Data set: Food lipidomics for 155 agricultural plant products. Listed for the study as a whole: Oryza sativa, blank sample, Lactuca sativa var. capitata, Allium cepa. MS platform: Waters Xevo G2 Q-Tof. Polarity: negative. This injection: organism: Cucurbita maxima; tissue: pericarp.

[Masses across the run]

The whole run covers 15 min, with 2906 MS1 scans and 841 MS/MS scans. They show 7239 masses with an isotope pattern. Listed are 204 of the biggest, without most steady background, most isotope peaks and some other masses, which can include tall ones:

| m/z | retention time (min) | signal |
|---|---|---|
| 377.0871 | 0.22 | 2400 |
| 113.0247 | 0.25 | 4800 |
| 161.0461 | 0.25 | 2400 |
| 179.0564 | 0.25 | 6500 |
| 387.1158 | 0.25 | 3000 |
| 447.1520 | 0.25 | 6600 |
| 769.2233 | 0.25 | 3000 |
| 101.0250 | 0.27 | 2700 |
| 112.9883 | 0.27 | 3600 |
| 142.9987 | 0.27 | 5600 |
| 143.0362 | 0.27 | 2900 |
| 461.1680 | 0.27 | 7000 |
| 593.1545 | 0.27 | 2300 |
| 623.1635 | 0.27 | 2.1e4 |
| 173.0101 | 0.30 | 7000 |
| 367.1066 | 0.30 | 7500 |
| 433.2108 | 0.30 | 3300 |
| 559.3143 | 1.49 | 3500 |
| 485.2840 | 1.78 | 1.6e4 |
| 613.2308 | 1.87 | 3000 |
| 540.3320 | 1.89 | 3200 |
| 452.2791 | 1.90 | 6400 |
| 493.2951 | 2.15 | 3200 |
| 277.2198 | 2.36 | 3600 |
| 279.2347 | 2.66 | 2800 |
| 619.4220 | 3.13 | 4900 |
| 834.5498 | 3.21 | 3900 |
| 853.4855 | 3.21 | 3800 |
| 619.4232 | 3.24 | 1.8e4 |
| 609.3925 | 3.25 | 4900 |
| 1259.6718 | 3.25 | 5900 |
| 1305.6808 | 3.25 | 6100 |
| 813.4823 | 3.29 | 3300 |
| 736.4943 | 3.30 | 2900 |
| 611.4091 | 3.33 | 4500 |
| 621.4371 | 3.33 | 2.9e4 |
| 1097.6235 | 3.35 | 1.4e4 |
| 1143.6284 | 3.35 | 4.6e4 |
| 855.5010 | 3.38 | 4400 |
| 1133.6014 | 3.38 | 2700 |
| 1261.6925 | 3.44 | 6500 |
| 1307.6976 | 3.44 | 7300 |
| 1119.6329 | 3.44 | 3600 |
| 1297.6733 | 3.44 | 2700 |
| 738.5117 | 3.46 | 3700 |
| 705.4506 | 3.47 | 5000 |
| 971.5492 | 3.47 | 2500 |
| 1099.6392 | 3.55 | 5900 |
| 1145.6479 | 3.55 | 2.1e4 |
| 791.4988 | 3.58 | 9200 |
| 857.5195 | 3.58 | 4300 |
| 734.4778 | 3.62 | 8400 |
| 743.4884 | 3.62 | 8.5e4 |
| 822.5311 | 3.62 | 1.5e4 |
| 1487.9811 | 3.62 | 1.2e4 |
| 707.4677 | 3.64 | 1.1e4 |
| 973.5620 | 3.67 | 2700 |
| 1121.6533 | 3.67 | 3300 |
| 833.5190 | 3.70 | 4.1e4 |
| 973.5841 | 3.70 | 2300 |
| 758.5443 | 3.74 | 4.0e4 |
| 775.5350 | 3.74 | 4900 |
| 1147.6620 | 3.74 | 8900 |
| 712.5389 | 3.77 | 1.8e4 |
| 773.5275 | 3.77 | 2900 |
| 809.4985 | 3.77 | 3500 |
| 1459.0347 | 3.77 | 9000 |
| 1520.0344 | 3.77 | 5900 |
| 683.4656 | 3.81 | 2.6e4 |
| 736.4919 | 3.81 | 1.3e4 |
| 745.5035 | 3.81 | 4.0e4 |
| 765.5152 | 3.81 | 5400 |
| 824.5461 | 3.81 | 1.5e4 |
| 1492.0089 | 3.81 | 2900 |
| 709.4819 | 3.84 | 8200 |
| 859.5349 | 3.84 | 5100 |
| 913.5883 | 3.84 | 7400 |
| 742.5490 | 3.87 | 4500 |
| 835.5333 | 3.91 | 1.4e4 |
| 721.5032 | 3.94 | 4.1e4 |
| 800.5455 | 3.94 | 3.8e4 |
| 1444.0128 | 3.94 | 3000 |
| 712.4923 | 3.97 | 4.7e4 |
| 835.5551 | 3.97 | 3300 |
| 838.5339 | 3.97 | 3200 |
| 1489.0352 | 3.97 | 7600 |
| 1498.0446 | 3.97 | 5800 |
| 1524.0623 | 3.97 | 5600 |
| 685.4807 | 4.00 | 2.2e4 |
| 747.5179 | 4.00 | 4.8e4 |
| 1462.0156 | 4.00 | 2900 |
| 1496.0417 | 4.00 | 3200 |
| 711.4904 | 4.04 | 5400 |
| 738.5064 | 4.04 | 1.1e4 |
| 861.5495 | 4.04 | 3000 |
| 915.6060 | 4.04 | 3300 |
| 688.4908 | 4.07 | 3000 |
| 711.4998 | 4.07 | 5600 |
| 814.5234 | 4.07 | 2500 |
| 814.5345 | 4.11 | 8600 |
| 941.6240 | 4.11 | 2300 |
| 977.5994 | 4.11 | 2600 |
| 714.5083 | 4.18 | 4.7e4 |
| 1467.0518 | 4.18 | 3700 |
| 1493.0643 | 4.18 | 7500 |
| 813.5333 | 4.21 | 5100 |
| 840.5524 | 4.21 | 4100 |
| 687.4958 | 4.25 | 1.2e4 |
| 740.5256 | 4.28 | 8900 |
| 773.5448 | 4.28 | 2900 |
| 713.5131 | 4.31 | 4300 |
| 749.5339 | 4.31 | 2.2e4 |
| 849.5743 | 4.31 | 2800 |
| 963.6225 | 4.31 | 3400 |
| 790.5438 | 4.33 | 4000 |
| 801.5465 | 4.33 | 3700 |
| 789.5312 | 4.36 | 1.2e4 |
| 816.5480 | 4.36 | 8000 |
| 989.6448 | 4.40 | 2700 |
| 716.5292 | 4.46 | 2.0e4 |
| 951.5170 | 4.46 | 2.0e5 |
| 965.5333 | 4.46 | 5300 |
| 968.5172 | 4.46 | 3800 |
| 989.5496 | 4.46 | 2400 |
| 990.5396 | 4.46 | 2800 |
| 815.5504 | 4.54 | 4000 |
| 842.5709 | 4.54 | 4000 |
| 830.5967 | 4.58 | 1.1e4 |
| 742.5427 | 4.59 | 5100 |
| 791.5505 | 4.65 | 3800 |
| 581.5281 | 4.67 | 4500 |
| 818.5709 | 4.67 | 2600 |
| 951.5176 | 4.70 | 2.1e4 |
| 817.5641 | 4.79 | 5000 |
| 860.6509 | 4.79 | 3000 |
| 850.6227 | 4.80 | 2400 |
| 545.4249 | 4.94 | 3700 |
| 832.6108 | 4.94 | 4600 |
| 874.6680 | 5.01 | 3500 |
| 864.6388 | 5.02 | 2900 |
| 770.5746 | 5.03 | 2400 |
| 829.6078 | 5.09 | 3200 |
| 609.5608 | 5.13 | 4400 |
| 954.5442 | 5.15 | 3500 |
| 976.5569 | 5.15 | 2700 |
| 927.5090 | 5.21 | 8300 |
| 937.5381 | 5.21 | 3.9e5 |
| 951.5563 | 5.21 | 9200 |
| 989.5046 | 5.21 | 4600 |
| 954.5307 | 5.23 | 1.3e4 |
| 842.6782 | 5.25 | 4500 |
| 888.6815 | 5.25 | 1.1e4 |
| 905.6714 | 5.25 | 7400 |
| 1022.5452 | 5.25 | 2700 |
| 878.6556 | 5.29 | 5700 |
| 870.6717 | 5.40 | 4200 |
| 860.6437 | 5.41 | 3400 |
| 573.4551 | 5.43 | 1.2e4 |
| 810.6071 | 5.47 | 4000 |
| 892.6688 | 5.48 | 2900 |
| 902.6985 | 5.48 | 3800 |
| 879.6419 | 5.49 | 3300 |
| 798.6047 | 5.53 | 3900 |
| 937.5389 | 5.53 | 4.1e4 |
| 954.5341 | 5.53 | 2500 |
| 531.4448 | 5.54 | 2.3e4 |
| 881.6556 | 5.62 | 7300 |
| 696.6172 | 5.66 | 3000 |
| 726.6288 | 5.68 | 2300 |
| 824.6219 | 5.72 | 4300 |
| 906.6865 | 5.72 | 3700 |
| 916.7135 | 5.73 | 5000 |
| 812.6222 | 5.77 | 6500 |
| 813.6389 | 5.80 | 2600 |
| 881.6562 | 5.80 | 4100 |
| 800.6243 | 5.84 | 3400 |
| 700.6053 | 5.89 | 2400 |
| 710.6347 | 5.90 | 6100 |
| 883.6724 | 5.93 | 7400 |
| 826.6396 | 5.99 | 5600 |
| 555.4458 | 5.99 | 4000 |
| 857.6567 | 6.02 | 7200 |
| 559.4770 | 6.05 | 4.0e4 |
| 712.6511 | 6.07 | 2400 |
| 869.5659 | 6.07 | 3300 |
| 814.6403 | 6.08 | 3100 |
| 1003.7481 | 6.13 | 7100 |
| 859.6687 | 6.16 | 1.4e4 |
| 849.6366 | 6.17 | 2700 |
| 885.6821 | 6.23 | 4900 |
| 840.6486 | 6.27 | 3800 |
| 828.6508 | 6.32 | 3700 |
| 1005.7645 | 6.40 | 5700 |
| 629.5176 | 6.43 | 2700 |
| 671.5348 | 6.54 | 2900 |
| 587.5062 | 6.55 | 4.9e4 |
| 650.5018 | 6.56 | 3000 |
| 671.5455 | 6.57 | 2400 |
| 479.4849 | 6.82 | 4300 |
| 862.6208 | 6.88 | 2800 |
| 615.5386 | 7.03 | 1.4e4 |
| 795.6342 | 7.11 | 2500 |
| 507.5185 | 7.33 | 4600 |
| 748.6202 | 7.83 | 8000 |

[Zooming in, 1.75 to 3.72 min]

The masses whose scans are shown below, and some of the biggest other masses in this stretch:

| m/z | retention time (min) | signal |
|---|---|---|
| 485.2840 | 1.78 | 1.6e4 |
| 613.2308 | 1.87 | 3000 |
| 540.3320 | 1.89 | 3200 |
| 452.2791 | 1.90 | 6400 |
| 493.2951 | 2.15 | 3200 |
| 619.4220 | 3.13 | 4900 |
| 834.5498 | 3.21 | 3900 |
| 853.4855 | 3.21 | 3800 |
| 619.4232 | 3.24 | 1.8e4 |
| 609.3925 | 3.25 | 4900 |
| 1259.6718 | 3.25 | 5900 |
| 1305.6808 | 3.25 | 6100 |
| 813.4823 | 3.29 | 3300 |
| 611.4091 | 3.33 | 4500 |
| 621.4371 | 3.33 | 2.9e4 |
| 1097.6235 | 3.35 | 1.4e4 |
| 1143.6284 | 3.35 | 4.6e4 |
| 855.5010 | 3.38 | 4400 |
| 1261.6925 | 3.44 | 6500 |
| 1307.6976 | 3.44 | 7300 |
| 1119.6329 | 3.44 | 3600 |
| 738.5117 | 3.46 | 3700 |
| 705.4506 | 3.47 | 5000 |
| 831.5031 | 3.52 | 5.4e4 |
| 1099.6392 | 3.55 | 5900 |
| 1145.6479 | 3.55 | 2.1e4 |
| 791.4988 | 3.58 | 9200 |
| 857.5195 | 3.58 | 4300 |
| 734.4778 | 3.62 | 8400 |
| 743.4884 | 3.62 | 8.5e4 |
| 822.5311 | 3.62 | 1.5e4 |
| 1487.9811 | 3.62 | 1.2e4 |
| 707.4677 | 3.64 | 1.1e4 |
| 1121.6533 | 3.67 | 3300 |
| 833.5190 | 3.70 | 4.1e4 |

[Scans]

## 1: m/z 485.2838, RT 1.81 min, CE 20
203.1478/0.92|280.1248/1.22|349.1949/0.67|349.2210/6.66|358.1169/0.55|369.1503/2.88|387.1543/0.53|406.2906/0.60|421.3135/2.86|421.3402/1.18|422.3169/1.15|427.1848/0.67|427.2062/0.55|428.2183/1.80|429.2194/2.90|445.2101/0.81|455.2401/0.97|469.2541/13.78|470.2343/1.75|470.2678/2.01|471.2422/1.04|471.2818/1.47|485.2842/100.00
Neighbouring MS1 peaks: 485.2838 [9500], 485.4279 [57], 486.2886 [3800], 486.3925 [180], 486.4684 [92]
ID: Ion formula probably C29H42O4P-. This scan alone may not settle the call.

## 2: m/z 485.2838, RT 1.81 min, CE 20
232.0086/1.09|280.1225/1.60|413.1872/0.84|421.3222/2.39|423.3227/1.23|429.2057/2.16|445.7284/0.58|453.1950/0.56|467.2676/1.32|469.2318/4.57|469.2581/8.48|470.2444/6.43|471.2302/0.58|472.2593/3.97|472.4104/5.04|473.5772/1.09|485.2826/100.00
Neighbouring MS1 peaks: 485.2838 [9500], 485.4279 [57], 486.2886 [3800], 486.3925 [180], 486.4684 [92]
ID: Ion formula probably C29H42O4P-. This scan alone may not settle the call.

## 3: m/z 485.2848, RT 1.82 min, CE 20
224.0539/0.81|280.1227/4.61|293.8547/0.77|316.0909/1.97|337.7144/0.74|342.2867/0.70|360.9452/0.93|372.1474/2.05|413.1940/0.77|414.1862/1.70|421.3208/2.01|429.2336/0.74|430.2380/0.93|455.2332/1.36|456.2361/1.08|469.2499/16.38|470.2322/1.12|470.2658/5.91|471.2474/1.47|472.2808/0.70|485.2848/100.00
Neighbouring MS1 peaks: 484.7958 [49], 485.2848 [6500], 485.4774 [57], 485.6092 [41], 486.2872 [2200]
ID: [M-H]- of C29H43O4P; best candidate, uncertain: CC(C)(C)c1cc2c(c(C(C)(C)C)c1)OP(=O)(O)Oc1c(cc(C(C)(C)C)cc1C(C)(C)C)C2. This scan alone may not settle the call.
Peak formulas, by exact mass:
- 280.1227 C15H21O3P-•
- 372.1474 C21H25O4P-•
- 455.2332 C27H36O4P- loss of C2H6
- 469.2499 C28H38O4P- loss of CH4
- 485.2848 C29H42O4P- (precursor)
Ranked candidates for C29H43O4P [M-H]-:
- CC(C)(C)c1cc2c(c(C(C)(C)C)c1)OP(=O)(O)Oc1c(cc(C(C)(C)C)cc1C(C)(C)C)C2: 0.58
- none of these: 0.42

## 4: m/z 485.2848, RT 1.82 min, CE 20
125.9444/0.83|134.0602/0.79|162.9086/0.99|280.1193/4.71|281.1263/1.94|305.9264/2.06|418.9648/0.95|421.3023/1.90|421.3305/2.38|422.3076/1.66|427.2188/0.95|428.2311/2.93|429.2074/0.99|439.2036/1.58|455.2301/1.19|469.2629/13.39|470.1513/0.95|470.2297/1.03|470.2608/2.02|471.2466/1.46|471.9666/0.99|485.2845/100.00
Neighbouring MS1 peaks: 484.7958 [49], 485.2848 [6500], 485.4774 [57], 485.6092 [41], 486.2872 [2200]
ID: Ion formula probably C29H42O4P-. This scan alone may not settle the call.

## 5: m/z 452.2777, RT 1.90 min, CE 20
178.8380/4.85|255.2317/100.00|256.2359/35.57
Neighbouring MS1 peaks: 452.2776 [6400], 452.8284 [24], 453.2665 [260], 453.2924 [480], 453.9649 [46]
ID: Likely the lipid LPE 16:0 (C21H44NO7P, [M-H]-).
Peak formulas, by exact mass:
- 255.2317 C16H31O2- loss of C5H12NO5P

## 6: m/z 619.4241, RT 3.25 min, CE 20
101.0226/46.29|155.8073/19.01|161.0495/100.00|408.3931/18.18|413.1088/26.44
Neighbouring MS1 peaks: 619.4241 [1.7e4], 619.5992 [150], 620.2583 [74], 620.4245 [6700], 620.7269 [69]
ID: Ion formula probably C36H59O8-. This scan alone may not settle the call. Much of the strong signal is not assigned to this ion.

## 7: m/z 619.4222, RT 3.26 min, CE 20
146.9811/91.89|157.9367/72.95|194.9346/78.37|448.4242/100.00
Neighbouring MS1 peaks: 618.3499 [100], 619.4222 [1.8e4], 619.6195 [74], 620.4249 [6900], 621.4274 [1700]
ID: Ion formula probably C36H59O8-. This scan alone may not settle the call. Much of the strong signal is not assigned to this ion.

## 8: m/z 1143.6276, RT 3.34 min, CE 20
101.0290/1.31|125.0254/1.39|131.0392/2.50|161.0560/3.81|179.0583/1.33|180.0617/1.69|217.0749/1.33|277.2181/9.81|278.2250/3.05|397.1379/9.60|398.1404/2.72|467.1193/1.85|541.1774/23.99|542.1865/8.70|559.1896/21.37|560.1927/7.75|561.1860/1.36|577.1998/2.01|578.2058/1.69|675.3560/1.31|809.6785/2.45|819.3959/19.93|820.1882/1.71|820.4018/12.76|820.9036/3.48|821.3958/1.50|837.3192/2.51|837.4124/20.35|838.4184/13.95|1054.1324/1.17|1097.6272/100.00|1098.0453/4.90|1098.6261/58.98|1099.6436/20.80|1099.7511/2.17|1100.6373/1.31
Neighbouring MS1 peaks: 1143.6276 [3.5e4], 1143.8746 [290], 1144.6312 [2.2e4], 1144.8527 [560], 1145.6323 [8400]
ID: Neutral losses: CO2 to 1099.6436, CH2O2 to 1097.6272. No formula scored well. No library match.

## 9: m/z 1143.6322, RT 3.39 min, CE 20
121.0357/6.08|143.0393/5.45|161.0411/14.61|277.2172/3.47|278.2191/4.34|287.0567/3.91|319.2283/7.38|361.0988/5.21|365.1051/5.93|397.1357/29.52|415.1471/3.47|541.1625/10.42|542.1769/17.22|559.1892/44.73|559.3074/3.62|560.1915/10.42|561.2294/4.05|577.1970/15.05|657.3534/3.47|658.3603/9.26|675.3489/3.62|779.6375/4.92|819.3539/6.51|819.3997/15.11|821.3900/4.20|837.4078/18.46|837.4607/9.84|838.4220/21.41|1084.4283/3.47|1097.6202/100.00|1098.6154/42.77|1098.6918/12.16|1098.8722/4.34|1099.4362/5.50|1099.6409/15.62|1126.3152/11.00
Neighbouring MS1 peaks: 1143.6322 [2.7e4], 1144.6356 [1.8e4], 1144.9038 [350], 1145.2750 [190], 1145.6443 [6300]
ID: Neutral losses: CO2 to 1099.6409, CH3NO to 1098.6154. No formula scored well. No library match.

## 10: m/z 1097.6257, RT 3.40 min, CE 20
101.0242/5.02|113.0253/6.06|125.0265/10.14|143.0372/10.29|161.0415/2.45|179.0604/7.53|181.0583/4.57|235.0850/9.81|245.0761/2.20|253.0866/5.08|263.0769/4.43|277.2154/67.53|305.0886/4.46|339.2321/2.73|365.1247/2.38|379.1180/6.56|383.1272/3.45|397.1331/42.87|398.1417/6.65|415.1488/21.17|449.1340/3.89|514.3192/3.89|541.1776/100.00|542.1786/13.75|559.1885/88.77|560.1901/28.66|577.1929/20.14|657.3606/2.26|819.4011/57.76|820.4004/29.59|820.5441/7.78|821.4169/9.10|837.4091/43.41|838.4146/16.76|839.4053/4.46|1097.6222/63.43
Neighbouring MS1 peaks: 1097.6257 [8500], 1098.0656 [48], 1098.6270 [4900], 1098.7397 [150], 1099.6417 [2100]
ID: Small ions: 113.0253 C5H5O3-, 101.0242 C4H5O3-. No formula scored well. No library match.

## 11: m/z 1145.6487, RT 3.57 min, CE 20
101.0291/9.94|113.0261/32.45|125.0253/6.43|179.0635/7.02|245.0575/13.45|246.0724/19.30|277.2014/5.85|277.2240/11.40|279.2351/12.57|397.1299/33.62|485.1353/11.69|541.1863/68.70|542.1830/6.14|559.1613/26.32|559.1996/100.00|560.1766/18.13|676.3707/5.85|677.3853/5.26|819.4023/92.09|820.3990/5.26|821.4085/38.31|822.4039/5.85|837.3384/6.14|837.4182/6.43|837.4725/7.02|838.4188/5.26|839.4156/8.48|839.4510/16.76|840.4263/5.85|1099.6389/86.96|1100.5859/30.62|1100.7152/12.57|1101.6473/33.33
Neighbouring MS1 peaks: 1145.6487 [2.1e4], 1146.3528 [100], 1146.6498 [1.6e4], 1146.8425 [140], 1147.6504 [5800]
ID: Neutral losses: C2H7N to 1100.5859, CH2O2 to 1099.6389. Small ions: 125.0253 C6H5O3-. No formula scored well. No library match.

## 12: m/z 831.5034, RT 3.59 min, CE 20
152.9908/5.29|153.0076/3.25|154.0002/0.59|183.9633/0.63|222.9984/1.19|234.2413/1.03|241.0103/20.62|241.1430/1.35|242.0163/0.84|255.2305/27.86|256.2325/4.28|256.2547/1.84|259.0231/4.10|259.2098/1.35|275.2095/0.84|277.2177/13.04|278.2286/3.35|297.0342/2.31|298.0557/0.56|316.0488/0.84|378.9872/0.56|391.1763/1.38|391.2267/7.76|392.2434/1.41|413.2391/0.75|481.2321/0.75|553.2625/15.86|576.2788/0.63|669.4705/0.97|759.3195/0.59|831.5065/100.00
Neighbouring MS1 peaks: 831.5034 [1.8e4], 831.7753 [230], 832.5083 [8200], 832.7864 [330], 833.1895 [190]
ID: Composition C43H76O13P-; not identified further.

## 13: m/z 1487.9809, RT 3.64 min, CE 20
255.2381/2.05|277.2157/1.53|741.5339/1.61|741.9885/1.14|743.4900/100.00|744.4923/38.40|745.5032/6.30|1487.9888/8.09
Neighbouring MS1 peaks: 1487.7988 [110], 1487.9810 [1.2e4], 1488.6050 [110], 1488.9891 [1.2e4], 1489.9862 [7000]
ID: Composition C80H145O20P2-; not identified further. This ion alone may not settle the call. Much of the strong signal is not assigned to this ion.

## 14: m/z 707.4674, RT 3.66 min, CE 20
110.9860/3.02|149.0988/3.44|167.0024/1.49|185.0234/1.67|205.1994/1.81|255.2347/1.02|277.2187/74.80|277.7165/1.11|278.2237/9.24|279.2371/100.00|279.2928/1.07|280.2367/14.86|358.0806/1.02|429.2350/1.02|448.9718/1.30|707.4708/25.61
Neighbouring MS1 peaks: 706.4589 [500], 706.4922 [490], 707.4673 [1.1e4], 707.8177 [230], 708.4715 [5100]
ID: Composition C40H68O8P-; not identified further. This scan alone may not settle the call. Much of the strong signal is not assigned to this ion.

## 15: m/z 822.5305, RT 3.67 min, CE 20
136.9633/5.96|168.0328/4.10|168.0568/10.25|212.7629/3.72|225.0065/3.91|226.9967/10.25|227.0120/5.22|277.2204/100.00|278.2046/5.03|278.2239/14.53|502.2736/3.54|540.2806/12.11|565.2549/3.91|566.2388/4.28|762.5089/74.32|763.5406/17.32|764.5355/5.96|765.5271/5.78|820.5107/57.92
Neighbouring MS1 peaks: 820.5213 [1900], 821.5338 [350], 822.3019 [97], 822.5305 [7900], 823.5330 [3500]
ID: Composition C45H77NO10P-; not identified further.

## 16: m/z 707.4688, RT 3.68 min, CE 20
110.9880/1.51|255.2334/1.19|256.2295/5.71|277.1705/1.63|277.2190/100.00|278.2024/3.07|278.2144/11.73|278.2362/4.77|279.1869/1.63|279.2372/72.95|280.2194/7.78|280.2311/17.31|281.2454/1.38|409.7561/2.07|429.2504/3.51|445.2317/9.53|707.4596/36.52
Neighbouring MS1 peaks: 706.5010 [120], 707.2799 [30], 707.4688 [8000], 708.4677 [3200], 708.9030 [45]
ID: Likely formula C40H69O8P ([M-H]-, ion C40H68O8P-). Class: Glycerophospholipids. This scan alone may not settle the call.
Peak formulas, by exact mass:
- 277.2190 C18H29O2-
- 707.4596 C40H68O8P- (precursor)
Ranked candidates for C40H69O8P [M-H]-:
- CCC=CCC=CCC=CCCCCCCCC(=O)OC(COC(=O)CCCCCCCC=CCC=CCCCCC)COP(=O)(O)OC: 0.26
- CCC=CCC=CCC=CCC=CCCCCCCC(=O)OC(COC(=O)CCCCCCCC=CCCCCCC)COP(=O)(O)OC: 0.08
- CCC=CCC=CCC=CCCCCCCCC(=O)OC(COC(=O)CCCCCCCC=CCC=CCCCC)COP(=O)(O)OCC: 0.05
- none of these: 0.61

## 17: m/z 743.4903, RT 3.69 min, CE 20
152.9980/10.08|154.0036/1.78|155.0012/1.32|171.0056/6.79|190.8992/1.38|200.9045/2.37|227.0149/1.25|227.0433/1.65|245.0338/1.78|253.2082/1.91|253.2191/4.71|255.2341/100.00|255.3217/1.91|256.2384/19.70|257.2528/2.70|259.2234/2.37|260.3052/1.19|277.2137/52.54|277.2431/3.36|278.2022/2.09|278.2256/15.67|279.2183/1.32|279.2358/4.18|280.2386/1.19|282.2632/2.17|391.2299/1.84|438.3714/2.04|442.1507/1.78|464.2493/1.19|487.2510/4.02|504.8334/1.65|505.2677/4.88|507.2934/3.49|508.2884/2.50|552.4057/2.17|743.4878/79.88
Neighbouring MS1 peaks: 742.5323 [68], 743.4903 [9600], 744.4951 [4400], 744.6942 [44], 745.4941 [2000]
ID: Composition C40H72O10P-; not identified further. This scan alone may not settle the call.
Peak formulas, by exact mass:
- 171.0056 C3H8O6P-
- 253.2191 C16H29O2-
- 255.2341 C16H31O2-
- 278.2256 C18H30O2-•
- 743.4878 C40H72O10P- (precursor)

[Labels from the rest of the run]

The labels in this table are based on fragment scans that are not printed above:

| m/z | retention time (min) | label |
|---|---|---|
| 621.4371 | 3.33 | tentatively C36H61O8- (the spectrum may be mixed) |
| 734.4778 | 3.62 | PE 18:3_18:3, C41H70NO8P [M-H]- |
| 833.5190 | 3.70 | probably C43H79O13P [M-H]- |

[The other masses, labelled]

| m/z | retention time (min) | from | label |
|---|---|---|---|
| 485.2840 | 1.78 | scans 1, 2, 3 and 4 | tentatively CC(C)(C)c1cc2c(c(C(C)(C)C)c1)OP(=O)(O)Oc1c(cc(C(C)(C)C)cc1C(C)(C)C)C2, C29H43O4P [M-H]-, usually a lab contaminant |
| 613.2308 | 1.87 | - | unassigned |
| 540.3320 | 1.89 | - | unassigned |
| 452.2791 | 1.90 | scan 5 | likely LPE 16:0, C21H44NO7P [M-H]- |
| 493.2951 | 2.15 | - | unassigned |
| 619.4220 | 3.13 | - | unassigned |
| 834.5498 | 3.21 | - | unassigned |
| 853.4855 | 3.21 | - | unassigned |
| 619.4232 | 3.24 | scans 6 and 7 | tentatively C36H59O8- (the spectrum may be mixed) |
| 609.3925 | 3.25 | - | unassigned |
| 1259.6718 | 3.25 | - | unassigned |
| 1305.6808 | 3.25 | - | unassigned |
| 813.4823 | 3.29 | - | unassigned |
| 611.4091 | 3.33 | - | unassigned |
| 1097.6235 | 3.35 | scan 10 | unassigned |
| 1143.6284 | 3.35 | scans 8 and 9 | unassigned |
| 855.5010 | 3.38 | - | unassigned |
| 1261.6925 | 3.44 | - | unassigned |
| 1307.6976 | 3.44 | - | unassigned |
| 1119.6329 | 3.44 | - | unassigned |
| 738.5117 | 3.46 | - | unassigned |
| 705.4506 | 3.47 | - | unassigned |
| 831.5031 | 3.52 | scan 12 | probably C43H76O13P- |
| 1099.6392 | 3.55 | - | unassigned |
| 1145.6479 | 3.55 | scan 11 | unassigned |
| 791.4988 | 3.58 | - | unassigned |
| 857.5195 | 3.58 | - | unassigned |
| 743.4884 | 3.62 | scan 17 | probably C40H72O10P- |
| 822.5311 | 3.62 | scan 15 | probably C45H77NO10P- |
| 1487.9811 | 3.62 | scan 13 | probably C80H145O20P2- (the spectrum may be mixed) |
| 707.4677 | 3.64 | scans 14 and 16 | probably C40H69O8P [M-H]- |
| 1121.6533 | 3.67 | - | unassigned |